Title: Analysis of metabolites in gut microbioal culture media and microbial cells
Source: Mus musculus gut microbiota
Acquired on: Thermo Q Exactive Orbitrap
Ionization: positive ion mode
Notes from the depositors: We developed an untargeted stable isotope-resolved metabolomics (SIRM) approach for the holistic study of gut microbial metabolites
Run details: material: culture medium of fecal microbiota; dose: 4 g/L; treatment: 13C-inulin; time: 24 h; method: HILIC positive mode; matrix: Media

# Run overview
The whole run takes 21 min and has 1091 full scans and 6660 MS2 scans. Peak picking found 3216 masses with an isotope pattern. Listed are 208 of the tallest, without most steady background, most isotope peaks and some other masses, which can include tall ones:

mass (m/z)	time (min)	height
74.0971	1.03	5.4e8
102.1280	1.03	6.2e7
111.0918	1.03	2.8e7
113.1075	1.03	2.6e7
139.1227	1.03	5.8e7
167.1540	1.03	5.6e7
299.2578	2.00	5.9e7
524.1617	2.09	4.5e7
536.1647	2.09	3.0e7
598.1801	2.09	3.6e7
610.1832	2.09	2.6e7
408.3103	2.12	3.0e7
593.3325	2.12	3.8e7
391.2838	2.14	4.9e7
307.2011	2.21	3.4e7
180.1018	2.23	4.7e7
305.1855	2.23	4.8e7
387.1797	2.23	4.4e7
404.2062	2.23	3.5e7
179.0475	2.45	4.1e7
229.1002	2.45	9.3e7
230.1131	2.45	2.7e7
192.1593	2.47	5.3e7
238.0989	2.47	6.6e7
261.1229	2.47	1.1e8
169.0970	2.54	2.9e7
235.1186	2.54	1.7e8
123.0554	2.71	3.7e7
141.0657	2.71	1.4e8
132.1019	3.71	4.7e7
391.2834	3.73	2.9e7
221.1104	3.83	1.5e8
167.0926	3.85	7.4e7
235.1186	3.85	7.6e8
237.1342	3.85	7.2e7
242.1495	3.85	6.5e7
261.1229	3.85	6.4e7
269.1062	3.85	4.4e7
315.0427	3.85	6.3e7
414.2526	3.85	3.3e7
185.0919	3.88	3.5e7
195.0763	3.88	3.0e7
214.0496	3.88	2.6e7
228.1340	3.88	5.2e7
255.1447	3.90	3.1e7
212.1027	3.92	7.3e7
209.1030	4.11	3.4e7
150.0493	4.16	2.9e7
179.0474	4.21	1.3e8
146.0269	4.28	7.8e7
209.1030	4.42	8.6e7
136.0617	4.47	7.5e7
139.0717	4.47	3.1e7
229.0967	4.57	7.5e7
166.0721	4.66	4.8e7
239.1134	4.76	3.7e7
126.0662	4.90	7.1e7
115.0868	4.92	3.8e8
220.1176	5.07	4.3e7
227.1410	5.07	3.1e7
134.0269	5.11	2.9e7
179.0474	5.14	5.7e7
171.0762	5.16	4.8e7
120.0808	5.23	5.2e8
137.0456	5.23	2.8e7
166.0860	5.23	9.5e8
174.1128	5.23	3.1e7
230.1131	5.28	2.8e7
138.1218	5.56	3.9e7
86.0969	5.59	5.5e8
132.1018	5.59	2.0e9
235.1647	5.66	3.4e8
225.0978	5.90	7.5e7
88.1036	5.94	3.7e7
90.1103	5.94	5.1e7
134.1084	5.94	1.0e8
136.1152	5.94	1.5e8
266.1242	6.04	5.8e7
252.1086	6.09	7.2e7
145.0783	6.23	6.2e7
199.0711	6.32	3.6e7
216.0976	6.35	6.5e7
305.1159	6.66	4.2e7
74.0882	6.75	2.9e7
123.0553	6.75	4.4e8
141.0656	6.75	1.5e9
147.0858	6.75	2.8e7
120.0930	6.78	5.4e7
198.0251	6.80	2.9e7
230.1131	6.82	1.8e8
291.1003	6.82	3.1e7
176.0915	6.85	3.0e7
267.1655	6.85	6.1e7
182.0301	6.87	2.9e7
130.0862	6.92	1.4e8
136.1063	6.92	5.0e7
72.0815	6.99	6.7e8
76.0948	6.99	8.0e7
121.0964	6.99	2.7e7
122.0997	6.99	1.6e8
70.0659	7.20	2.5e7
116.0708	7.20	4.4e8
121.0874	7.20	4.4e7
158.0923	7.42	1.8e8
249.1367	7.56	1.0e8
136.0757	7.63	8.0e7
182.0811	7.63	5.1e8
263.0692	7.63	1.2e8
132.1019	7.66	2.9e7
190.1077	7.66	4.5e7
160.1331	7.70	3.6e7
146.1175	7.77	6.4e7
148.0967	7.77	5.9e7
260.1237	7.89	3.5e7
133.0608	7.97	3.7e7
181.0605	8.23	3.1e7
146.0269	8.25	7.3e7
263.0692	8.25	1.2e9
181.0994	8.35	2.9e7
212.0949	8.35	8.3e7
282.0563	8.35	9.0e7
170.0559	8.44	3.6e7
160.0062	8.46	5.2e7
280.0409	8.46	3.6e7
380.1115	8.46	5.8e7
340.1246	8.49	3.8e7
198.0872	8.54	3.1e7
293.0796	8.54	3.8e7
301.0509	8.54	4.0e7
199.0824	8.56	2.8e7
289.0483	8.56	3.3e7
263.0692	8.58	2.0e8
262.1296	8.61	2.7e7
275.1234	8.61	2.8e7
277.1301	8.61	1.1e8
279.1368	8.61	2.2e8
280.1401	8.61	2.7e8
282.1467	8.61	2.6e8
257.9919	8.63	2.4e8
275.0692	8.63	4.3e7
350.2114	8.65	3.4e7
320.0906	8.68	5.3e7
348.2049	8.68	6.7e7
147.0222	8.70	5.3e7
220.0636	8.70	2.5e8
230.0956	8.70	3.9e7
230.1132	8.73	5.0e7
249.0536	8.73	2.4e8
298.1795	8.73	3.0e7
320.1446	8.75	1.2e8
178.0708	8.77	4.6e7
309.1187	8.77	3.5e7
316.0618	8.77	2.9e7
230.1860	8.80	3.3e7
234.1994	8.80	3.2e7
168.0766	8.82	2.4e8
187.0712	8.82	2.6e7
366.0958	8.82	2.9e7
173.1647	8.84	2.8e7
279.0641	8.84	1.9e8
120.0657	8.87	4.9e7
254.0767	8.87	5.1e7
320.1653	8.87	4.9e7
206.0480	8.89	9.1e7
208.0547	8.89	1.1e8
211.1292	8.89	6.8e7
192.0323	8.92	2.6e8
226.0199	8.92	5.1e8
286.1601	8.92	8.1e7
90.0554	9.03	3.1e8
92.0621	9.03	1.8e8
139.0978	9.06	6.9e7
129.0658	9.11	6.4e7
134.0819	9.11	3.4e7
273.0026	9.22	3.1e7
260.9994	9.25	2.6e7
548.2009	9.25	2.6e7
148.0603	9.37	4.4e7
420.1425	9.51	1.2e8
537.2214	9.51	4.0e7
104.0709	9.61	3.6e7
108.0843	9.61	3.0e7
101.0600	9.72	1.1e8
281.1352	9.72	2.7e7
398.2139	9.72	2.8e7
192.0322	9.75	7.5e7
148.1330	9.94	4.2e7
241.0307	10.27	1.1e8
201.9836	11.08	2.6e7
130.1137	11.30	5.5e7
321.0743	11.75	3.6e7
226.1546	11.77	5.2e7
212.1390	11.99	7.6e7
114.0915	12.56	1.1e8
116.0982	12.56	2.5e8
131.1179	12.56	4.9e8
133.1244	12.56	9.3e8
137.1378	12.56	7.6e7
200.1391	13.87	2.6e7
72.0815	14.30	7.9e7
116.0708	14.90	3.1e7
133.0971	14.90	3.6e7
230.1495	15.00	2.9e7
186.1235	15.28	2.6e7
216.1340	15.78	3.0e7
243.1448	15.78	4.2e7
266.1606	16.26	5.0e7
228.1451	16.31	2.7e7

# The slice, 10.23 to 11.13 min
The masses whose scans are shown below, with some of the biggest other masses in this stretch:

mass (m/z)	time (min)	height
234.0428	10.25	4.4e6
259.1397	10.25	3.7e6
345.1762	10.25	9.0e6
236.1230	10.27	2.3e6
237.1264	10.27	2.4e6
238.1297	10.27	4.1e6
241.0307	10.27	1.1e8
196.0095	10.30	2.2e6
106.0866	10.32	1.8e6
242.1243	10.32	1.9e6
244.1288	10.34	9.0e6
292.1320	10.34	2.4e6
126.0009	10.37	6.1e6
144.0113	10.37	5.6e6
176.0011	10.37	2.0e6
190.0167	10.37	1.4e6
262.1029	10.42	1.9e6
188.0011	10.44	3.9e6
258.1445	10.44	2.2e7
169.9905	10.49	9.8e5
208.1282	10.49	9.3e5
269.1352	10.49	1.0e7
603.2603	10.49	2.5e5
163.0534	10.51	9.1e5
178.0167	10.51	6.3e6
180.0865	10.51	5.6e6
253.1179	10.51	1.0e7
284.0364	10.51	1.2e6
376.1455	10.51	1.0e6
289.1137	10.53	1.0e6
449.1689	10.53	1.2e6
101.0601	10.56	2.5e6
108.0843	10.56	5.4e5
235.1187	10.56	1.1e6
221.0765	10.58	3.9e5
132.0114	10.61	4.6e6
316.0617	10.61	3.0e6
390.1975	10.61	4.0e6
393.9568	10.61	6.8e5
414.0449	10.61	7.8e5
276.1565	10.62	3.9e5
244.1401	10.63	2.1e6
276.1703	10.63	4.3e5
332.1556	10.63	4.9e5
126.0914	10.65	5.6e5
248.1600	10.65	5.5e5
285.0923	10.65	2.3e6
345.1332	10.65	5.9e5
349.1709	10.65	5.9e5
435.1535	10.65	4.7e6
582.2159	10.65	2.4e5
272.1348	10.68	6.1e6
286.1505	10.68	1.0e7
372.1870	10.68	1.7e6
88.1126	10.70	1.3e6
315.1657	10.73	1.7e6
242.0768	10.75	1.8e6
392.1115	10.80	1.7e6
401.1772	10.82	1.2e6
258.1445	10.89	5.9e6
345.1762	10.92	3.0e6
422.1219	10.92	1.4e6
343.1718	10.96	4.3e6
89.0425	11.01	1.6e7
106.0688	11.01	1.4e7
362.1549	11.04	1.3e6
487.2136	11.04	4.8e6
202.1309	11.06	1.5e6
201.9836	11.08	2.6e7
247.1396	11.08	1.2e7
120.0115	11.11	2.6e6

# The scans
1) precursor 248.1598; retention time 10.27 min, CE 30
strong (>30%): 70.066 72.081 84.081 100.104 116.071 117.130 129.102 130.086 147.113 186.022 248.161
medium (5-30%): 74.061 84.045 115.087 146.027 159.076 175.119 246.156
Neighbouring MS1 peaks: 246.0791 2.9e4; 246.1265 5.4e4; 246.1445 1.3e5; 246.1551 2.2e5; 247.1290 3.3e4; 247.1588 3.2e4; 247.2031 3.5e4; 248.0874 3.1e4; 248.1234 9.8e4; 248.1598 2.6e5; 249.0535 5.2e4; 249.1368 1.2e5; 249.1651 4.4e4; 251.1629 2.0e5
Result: Ion formula probably C10H22N3O4+. The call may need more than this one scan.
Peaks: m/z 70.066 C4H8N+; m/z 72.081 C4H10N+; m/z 74.061 C3H8NO+; m/z 84.045 C4H6NO+; m/z 84.081 C5H10N+; m/z 115.087 C5H11N2O+; m/z 116.071 C5H10NO2+; m/z 129.102 C6H13N2O+; m/z 130.086 C6H12NO2+; m/z 147.113 C6H15N2O2+; m/z 159.076 C6H11N2O3+

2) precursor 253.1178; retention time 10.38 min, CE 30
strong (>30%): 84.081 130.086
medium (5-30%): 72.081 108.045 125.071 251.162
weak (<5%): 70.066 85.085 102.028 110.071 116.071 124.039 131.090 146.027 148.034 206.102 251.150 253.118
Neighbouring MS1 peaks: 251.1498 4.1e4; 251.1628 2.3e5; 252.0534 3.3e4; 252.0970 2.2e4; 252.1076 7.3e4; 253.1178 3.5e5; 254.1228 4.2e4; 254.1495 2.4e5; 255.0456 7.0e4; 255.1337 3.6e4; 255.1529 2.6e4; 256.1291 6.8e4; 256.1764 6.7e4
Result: The ion is C12H17N2O4+. Likely class: Carboxylic acids and derivatives.
Peaks: m/z 70.066 C4H8N+; m/z 72.081 C4H10N+; m/z 84.081 C5H10N+; m/z 108.045 C6H6NO+; m/z 125.071 C6H9N2O+; m/z 130.086 C6H12NO2+; m/z 253.118 C12H17N2O4+ (precursor)
Ranked candidates for C12H16N2O4 [M+H]+: NC(CCCC[n+]1cccc(C(=O)[O-])c1)C(=O)O (in silico), p=17%; NC(CCCCNC1=CC(=O)C(=O)C=C1)C(=O)O (in silico), p=4%; none of these, p=79%

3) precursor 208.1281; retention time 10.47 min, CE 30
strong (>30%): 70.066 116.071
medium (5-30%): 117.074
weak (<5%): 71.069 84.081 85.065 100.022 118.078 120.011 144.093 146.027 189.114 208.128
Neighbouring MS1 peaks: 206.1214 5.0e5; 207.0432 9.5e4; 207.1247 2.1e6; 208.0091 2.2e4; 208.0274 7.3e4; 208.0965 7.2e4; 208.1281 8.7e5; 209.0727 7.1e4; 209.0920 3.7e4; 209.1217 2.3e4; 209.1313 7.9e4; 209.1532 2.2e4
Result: Ion formula probably C7H18N3O4+. This ion alone may not settle the call.
Peaks: m/z 70.066 C4H8N+; m/z 116.071 C5H10NO2+

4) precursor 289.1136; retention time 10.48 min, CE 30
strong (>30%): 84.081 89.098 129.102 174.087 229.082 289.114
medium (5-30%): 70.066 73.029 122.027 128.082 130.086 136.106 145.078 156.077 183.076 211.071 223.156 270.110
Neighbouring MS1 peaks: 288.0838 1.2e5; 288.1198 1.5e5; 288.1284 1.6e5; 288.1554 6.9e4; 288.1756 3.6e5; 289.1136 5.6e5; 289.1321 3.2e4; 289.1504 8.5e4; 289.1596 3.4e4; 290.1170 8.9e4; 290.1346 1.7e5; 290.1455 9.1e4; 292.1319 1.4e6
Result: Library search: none. No formula scored well. Fragments with one fitting formula: 174.087 C6H12N3O3+, 156.077 C6H10N3O2+, 130.086 C6H12NO2+, 129.102 C6H13N2O+, 128.082 C5H10N3O+, 84.081 C5H10N+, 73.029 C3H5O2+, 70.066 C4H8N+. Commonly read as 84.081 (lysine or pipecolate immonium), 70.066 (proline immonium), though other structures fit.

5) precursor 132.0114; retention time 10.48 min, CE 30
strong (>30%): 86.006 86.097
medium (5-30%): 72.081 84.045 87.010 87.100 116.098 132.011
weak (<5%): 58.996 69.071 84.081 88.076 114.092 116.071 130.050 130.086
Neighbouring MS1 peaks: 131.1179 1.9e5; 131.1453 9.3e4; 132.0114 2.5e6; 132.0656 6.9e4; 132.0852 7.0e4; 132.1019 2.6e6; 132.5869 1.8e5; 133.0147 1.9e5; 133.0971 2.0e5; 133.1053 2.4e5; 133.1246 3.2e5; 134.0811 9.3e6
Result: Ion formula probably C4H6NO2S+. The call may need more than this one scan. The spectrum may be mixed.

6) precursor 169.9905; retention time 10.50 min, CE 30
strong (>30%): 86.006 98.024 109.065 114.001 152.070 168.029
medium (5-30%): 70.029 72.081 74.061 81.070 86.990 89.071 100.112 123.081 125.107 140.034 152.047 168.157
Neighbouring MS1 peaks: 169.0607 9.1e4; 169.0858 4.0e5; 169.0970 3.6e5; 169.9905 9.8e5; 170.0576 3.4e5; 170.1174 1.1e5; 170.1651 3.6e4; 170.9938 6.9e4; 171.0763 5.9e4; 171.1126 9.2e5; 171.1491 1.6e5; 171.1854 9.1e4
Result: Ion formula probably C6H4NO3S+.
Peaks: m/z 70.029 C3H4NO+; m/z 86.006 C3H4NS+; m/z 86.990 C3H3OS+; m/z 98.024 C4H4NO2+; m/z 114.001 C4H4NOS+

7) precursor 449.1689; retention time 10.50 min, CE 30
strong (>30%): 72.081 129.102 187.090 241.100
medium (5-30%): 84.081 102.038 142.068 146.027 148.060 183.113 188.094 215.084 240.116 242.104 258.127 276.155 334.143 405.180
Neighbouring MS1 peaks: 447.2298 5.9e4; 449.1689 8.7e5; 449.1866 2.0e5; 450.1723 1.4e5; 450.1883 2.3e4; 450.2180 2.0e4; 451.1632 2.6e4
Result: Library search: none. Ranked ion formulas (unconfirmed): C17H29N4O8S+ 0.11. Mass differences fit CO2 to 405.180. Fragments with one fitting formula: 129.102 C6H13N2O+, 84.081 C5H10N+, 72.081 C4H10N+. Commonly read as 84.081 (lysine or pipecolate immonium), though other structures fit.

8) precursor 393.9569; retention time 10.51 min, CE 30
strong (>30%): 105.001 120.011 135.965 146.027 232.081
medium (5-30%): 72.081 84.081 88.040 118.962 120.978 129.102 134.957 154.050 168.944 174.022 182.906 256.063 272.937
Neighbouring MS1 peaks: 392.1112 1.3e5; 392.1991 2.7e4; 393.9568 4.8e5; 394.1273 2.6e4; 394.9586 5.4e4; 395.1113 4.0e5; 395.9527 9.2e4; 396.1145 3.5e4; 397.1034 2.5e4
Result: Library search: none. No formula scored well. Fragments with one fitting formula: 154.050 C7H8NO3+, 129.102 C6H13N2O+, 88.040 C3H6NO2+, 84.081 C5H10N+, 72.081 C4H10N+.

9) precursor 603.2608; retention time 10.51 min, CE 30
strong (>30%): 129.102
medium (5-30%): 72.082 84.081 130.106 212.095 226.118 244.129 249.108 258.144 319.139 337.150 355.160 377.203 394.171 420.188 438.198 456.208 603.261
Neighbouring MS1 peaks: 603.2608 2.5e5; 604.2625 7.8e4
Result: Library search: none. No formula scored well. Fragments with one fitting formula: 129.102 C6H13N2O+, 84.081 C5H10N+. Commonly read as 84.081 (lysine or pipecolate immonium), though other structures fit.

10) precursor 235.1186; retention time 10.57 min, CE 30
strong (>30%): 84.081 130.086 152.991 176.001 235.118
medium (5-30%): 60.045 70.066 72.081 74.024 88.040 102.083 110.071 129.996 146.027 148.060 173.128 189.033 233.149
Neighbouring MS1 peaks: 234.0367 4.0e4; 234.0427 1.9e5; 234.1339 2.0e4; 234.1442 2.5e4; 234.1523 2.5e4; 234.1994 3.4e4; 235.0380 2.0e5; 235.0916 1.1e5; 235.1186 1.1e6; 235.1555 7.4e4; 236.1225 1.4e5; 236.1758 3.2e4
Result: Ion formula probably C11H15N4O2+. The call may need more than this one scan.

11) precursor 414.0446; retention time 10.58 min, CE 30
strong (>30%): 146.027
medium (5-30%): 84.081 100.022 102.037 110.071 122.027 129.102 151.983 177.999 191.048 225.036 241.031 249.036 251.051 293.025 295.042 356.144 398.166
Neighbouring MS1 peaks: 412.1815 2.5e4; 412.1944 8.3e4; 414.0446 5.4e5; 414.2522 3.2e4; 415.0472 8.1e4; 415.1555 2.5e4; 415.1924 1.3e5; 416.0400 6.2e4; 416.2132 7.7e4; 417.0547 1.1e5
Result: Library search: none. Ranked ion formulas (unconfirmed): C11H16N3O12S+ 0.21; C14H17N5O4PS2+ 0.11. Fragments with one fitting formula: 129.102 C6H13N2O+, 110.071 C5H8N3+, 84.081 C5H10N+.

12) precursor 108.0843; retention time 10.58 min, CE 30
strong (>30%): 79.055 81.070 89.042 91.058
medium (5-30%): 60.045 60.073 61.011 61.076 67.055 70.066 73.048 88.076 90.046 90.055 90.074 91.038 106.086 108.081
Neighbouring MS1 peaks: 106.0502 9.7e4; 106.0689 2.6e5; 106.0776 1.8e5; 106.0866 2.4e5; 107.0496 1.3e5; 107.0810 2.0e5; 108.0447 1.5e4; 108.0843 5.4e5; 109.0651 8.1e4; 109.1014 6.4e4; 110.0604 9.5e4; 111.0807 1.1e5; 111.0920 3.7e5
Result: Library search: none. No formula scored well. Mass differences fit NH3 to 91.058, H2O to 90.074, H2O + NH3 to 73.048. Fragments with one fitting formula: 88.076 C4H10NO+.

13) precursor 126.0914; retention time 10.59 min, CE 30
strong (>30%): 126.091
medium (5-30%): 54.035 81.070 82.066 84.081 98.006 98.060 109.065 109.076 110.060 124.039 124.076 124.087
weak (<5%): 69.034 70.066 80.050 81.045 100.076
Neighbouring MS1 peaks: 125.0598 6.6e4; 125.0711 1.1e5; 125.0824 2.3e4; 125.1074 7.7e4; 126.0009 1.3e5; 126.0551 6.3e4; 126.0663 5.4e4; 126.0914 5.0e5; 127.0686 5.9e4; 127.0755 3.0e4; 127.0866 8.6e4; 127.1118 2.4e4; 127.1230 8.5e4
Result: Ion C7H12NO+, likely [M+H]+ of C7H11NO; structure open.
Peaks: m/z 54.035 C3H4N+; m/z 69.034 C4H5O+; m/z 70.066 C4H8N+; m/z 80.050 C5H6N+; m/z 81.070 C6H9+; m/z 82.066 C5H8N+; m/z 84.081 C5H10N+; m/z 98.060 C5H8NO+; m/z 100.076 C5H10NO+; m/z 109.065 C7H9O+; m/z 110.060 C6H8NO+; m/z 126.091 C7H12NO+ (precursor)

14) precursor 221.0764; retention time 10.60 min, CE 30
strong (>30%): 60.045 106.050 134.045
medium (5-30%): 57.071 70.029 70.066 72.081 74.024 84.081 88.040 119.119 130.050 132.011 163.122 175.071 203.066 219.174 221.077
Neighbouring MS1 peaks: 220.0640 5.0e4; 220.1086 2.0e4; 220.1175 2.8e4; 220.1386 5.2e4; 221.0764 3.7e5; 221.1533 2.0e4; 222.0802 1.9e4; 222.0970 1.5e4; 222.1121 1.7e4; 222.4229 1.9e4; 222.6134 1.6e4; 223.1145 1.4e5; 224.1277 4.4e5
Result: [M+H]+ of C7H12N2O6; a weak lead is H-ser-asp-oh, NC(CO)C(=O)NC(CC(=O)O)C(=O)O or something close to it. Likely class: Carboxylic acids and derivatives.
Peaks: m/z 57.071 C4H9+; m/z 60.045 C2H6NO+; m/z 70.029 C3H4NO+; m/z 70.066 C4H8N+; m/z 72.081 C4H10N+; m/z 74.024 C2H4NO2+; m/z 84.081 C5H10N+; m/z 88.040 C3H6NO2+; m/z 106.050 C3H8NO3+; m/z 130.050 C5H8NO3+; m/z 134.045 C4H8NO4+; m/z 175.071 C6H11N2O4+; m/z 203.066 C7H11N2O5+; m/z 221.077 C7H13N2O6+ (precursor)
Ranked candidates for C7H12N2O6 [M+H]+: H-ser-asp-oh, NC(CO)C(=O)NC(CC(=O)O)C(=O)O, p=26%; none of these, p=74%

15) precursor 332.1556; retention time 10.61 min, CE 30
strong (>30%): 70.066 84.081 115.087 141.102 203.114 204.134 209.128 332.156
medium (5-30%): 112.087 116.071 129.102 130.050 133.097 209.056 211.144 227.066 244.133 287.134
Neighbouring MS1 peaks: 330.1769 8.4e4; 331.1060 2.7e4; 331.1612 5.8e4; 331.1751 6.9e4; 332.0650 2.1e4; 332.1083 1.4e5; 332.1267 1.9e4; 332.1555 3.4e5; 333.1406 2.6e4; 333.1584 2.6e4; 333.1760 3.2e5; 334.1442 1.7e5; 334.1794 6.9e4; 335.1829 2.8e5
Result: Ion formula probably C12H22N5O6+. The call may need more than this one scan.
Peaks: m/z 70.066 C4H8N+; m/z 84.081 C5H10N+; m/z 112.087 C5H10N3+; m/z 115.087 C5H11N2O+; m/z 116.071 C5H10NO2+; m/z 129.102 C6H13N2O+; m/z 130.050 C5H8NO3+; m/z 133.097 C5H13N2O2+; m/z 141.102 C7H13N2O+; m/z 203.114 C7H15N4O3+; m/z 204.134 C8H18N3O3+; m/z 209.056 C9H9N2O4+; m/z 209.128 C11H17N2O2+; m/z 211.144 C11H19N2O2+; m/z 227.066 C9H11N2O5+; m/z 287.134 C11H19N4O5+; m/z 332.156 C12H22N5O6+ (precursor)

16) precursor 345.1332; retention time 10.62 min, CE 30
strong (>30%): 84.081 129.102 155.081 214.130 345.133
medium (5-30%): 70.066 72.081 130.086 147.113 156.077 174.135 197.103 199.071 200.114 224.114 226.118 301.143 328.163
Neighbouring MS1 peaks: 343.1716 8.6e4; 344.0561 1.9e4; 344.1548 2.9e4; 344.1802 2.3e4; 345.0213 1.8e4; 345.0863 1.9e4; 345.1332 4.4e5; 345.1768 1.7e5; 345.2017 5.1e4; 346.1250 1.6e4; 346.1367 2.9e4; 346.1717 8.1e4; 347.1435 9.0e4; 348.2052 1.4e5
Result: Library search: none. Ranked ion formulas (unconfirmed): C12H21N6O4S+ 0.09. Mass differences fit CO2 to 301.143. Fragments with one fitting formula: 174.135 C6H16N5O+, 156.077 C6H10N3O2+, 147.113 C6H15N2O2+, 130.086 C6H12NO2+, 129.102 C6H13N2O+, 84.081 C5H10N+, 72.081 C4H10N+, 70.066 C4H8N+. Commonly read as 84.081 (lysine or pipecolate immonium), 70.066 (proline immonium), though other structures fit.

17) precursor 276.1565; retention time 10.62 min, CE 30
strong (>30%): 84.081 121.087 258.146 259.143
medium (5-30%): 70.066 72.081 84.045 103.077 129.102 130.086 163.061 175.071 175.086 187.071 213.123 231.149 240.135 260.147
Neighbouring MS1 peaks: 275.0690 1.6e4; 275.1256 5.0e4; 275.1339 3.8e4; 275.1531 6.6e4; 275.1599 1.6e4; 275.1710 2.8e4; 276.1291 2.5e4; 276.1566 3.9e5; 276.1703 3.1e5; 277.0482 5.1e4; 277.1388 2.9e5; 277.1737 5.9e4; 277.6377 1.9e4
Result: Ion C11H22N3O5+, likely [M+H]+ of C11H21N3O5; structure open. Likely class: Carboxylic acids and derivatives.
Peaks: m/z 70.066 C4H8N+; m/z 72.081 C4H10N+; m/z 84.045 C4H6NO+; m/z 84.081 C5H10N+; m/z 129.102 C6H13N2O+; m/z 130.086 C6H12NO2+; m/z 163.061 C6H11O5+; m/z 175.071 C6H11N2O4+; m/z 175.086 C10H11N2O+; m/z 187.071 C7H11N2O4+; m/z 213.123 C10H17N2O3+; m/z 240.135 C11H18N3O3+; m/z 258.146 C11H20N3O4+
Ranked candidates for C11H21N3O5 [M+H]+: gamma-Glutamyllysine, NCCCCC(NC(=O)CCC(N)C(=O)O)C(=O)O, p=18%; lysylglutamic acid, NCCCCC(N)C(=O)NC(CCC(=O)O)C(=O)O, p=10%; none of these, p=72%

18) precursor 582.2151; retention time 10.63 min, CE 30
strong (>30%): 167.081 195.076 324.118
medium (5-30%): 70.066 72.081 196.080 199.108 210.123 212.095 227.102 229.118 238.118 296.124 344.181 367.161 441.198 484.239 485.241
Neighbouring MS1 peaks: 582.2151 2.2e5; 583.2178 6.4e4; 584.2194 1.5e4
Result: Ion C21H37N5O12P+, likely [M+H]+ of C21H36N5O12P; structure open.
Peaks: m/z 70.066 C4H8N+; m/z 72.081 C4H10N+; m/z 167.081 C8H11N2O2+; m/z 195.076 C9H11N2O3+; m/z 199.108 C9H15N2O3+; m/z 210.123 C10H16N3O2+; m/z 227.102 C10H15N2O4+; m/z 229.118 C10H17N2O4+; m/z 238.118 C11H16N3O3+; m/z 296.124 C13H18N3O5+; m/z 324.118 C14H18N3O6+; m/z 344.181 C15H26N3O6+; m/z 441.198 C19H29N4O8+; m/z 484.239 C21H34N5O8+

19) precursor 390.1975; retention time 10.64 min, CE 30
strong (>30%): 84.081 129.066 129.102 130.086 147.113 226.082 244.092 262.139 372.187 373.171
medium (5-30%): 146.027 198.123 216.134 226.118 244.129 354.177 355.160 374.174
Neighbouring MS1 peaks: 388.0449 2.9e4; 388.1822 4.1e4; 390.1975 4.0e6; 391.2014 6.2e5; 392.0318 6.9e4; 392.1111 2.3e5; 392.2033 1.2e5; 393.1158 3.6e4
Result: [M+H]+ of C15H27N5O7; a weak lead is Gln-Asp-Lys, NCCCCC(NC(=O)C(CC(=O)O)NC(=O)C(N)CCC(N)=O)C(=O)O or something close to it.
Peaks: m/z 84.081 C5H10N+; m/z 129.066 C5H9N2O2+; m/z 129.102 C6H13N2O+; m/z 130.086 C6H12NO2+; m/z 147.113 C6H15N2O2+; m/z 198.123 C9H16N3O2+; m/z 216.134 C9H18N3O3+; m/z 226.082 C9H12N3O4+; m/z 226.118 C10H16N3O3+; m/z 244.092 C9H14N3O5+; m/z 244.129 C10H18N3O4+; m/z 262.139 C10H20N3O5+; m/z 354.177 C15H24N5O5+; m/z 372.187 C15H26N5O6+; m/z 373.171 C15H25N4O7+
Ranked candidates for C15H27N5O7 [M+H]+: Gln-Asp-Lys, NCCCCC(NC(=O)C(CC(=O)O)NC(=O)C(N)CCC(N)=O)C(=O)O, p=26%; none of these, p=74%

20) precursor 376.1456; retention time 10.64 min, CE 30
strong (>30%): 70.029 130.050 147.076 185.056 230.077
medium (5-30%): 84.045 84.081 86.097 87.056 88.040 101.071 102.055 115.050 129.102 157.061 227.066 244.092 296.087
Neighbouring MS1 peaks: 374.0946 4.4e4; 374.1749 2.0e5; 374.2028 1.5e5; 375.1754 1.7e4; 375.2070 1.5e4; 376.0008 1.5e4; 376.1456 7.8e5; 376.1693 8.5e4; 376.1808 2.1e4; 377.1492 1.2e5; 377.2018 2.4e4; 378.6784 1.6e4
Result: [M+H]+ of C13H21N5O8; a weak lead is Asp-Asn-Gln, NC(=O)CCC(NC(=O)C(CC(N)=O)NC(=O)C(N)CC(=O)O)C(=O)O or something close to it.
Peaks: m/z 70.029 C3H4NO+; m/z 84.045 C4H6NO+; m/z 84.081 C5H10N+; m/z 86.097 C5H12N+; m/z 87.056 C3H7N2O+; m/z 88.040 C3H6NO2+; m/z 101.071 C4H9N2O+; m/z 102.055 C4H8NO2+; m/z 115.050 C4H7N2O2+; m/z 129.102 C6H13N2O+; m/z 130.050 C5H8NO3+; m/z 147.076 C5H11N2O3+; m/z 157.061 C6H9N2O3+; m/z 185.056 C7H9N2O4+; m/z 227.066 C9H11N2O5+; m/z 230.077 C8H12N3O5+; m/z 244.092 C9H14N3O5+; m/z 296.087 C12H14N3O6+
Ranked candidates for C13H21N5O8 [M+H]+: Asp-Asn-Gln, NC(=O)CCC(NC(=O)C(CC(N)=O)NC(=O)C(N)CC(=O)O)C(=O)O, p=32%; none of these, p=68%

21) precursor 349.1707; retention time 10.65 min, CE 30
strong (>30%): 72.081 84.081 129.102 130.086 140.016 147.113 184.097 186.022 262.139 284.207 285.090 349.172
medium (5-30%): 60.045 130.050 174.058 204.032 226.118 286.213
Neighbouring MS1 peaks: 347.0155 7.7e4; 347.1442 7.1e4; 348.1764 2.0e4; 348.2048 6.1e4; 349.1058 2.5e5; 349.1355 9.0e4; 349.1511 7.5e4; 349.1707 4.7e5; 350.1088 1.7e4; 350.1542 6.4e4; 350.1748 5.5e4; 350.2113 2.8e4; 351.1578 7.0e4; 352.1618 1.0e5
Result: [M+H]+ of C13H24N4O7; a weak lead is Ser-Asp-Lys, NCCCCC(NC(=O)C(CC(=O)O)NC(=O)C(N)CO)C(=O)O or something close to it.
Peaks: m/z 60.045 C2H6NO+; m/z 72.081 C4H10N+; m/z 84.081 C5H10N+; m/z 129.102 C6H13N2O+; m/z 130.050 C5H8NO3+; m/z 130.086 C6H12NO2+; m/z 147.113 C6H15N2O2+; m/z 184.097 C9H14NO3+; m/z 226.118 C10H16N3O3+; m/z 262.139 C10H20N3O5+; m/z 349.172 C13H25N4O7+ (precursor)
Ranked candidates for C13H24N4O7 [M+H]+: Ser-Asp-Lys, NCCCCC(NC(=O)C(CC(=O)O)NC(=O)C(N)CO)C(=O)O, p=20%; none of these, p=80%

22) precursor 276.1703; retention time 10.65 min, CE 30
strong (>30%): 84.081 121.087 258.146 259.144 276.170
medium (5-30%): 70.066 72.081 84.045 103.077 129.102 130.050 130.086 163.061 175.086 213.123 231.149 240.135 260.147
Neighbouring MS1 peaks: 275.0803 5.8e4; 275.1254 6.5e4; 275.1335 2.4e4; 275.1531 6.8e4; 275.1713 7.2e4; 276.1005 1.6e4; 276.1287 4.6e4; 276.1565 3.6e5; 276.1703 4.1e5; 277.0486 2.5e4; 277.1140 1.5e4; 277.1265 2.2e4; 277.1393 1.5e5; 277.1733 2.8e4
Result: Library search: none. No formula scored well. Mass differences fit NH3 to 259.144. Fragments with one fitting formula: 130.086 C6H12NO2+, 129.102 C6H13N2O+, 84.081 C5H10N+, 84.045 C4H6NO+, 72.081 C4H10N+, 70.066 C4H8N+. Commonly read as 84.081 (lysine or pipecolate immonium), 70.066 (proline immonium), though other structures fit. The spectrum may be mixed.

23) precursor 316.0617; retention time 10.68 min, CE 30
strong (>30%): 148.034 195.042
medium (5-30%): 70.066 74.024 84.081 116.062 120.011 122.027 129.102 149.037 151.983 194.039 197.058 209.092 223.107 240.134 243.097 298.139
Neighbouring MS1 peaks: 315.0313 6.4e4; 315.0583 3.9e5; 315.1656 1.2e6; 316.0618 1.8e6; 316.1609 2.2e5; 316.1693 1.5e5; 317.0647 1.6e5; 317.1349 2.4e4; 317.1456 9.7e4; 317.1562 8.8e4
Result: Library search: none. No formula scored well. Fragments with one fitting formula: 84.081 C5H10N+, 74.024 C2H4NO2+, 70.066 C4H8N+.

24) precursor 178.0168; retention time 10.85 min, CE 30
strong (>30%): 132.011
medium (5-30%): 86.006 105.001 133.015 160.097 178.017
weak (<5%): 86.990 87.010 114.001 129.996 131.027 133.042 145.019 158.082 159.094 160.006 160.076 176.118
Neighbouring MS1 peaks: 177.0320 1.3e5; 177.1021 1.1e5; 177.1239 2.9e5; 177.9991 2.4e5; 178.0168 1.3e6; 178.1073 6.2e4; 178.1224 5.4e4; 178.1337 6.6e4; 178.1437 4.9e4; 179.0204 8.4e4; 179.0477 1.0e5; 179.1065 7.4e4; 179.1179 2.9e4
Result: Ion C5H8NO4S+, likely [M+H]+ of C5H7NO4S; structure open. Likely class: Carboxylic acids and derivatives.
Peaks: m/z 86.006 C3H4NS+; m/z 105.001 C3H5O2S+; m/z 114.001 C4H4NOS+; m/z 132.011 C4H6NO2S+; m/z 160.006 C5H6NO3S+; m/z 178.017 C5H8NO4S+ (precursor)
Ranked candidates for C5H7NO4S [M+H]+: Tidiacic, O=C(O)C1CSC(C(=O)O)N1, p=38%; none of these, p=62%

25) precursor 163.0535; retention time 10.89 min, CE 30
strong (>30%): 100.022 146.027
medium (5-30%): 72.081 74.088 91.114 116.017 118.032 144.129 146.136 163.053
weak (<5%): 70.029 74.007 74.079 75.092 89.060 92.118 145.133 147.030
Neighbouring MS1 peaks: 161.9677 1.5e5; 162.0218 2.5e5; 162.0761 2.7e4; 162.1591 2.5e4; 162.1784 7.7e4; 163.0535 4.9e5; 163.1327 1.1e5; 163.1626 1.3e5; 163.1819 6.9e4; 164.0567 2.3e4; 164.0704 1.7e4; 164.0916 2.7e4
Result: The ion is C5H11N2O2S+. Likely class: Carboxylic acids and derivatives.
Peaks: m/z 70.029 C3H4NO+; m/z 72.081 C4H10N+; m/z 74.007 C2H4NS+; m/z 100.022 C4H6NS+; m/z 116.017 C4H6NOS+; m/z 118.032 C4H8NOS+; m/z 146.027 C5H8NO2S+; m/z 163.053 C5H11N2O2S+ (precursor)
Ranked candidates for C5H10N2O2S [M+H]+: 2-amino-3-(2-iminoethylsulfanyl)propanoic acid, N=CCSCC(N)C(=O)O, p=18%; NCC1NC(C(=O)O)CS1 (in silico), p=12%; none of these, p=70%

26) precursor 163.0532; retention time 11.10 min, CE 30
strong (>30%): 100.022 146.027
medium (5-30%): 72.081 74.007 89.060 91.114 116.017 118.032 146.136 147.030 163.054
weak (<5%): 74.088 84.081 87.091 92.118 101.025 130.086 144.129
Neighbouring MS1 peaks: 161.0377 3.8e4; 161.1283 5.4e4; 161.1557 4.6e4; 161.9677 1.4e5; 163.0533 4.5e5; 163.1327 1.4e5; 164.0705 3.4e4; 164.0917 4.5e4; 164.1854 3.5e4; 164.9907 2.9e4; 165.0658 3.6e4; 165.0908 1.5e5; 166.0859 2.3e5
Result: The ion is C5H11N2O2S+. Likely class: Carboxylic acids and derivatives.
Peaks: m/z 72.081 C4H10N+; m/z 74.007 C2H4NS+; m/z 89.060 C4H9O2+; m/z 100.022 C4H6NS+; m/z 116.017 C4H6NOS+; m/z 118.032 C4H8NOS+; m/z 146.027 C5H8NO2S+; m/z 163.054 C5H11N2O2S+ (precursor)
Ranked candidates for C5H10N2O2S [M+H]+: 2-amino-3-(2-iminoethylsulfanyl)propanoic acid, N=CCSCC(N)C(=O)O, p=18%; NCC1NC(C(=O)O)CS1 (in silico), p=12%; none of these, p=70%

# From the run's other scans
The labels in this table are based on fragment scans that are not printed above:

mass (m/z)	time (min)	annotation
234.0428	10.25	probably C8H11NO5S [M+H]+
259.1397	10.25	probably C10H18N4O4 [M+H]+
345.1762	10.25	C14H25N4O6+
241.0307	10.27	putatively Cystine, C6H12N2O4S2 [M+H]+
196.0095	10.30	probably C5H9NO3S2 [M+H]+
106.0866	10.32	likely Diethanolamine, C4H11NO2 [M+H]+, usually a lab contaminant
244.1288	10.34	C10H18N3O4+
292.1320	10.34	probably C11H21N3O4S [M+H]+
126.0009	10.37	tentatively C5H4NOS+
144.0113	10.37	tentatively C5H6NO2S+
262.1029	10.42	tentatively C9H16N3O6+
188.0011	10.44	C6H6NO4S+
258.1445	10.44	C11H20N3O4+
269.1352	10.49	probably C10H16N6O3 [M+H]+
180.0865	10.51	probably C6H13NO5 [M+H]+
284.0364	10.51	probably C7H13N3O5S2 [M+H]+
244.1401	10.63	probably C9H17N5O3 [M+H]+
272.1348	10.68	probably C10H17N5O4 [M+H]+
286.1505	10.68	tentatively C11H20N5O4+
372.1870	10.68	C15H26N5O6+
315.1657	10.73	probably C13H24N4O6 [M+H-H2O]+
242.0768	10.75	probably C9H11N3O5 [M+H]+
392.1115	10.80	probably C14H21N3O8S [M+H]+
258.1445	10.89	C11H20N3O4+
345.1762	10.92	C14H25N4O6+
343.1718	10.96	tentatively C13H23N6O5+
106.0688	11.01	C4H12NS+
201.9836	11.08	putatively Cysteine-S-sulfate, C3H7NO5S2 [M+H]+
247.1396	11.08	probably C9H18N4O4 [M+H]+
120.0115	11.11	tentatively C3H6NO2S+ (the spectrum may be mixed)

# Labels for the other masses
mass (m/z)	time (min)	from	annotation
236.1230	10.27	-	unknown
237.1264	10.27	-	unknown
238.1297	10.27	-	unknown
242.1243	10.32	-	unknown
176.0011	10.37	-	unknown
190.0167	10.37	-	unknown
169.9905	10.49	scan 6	tentatively C6H4NO3S+
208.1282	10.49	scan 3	tentatively C7H18N3O4+
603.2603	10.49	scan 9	unknown
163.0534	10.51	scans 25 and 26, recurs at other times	C5H11N2O2S+ (perhaps background, or a peak's tail)
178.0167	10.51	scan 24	probably C5H7NO4S [M+H]+
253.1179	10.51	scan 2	C12H17N2O4+
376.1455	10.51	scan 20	tentatively Asp-Asn-Gln or an isomer, C13H21N5O8 [M+H]+
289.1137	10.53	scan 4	unknown
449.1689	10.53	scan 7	unknown
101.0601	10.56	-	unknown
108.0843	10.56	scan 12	unknown
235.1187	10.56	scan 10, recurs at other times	tentatively C11H15N4O2+ (perhaps background, or a peak's tail)
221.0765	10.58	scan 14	tentatively H-ser-asp-oh or an isomer, C7H12N2O6 [M+H]+
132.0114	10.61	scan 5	tentatively C4H6NO2S+ (the spectrum may be mixed)
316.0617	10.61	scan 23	unknown
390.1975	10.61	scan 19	tentatively Gln-Asp-Lys or an isomer, C15H27N5O7 [M+H]+
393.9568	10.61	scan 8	unknown
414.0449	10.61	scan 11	unknown
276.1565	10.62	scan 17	probably C11H21N3O5 [M+H]+
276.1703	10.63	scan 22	unknown
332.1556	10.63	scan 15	tentatively C12H22N5O6+
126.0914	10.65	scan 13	probably C7H11NO [M+H]+
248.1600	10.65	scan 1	tentatively C10H22N3O4+
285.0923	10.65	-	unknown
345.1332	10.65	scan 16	unknown
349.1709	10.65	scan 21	tentatively Ser-Asp-Lys or an isomer, C13H24N4O7 [M+H]+
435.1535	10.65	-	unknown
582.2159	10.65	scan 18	probably C21H36N5O12P [M+H]+
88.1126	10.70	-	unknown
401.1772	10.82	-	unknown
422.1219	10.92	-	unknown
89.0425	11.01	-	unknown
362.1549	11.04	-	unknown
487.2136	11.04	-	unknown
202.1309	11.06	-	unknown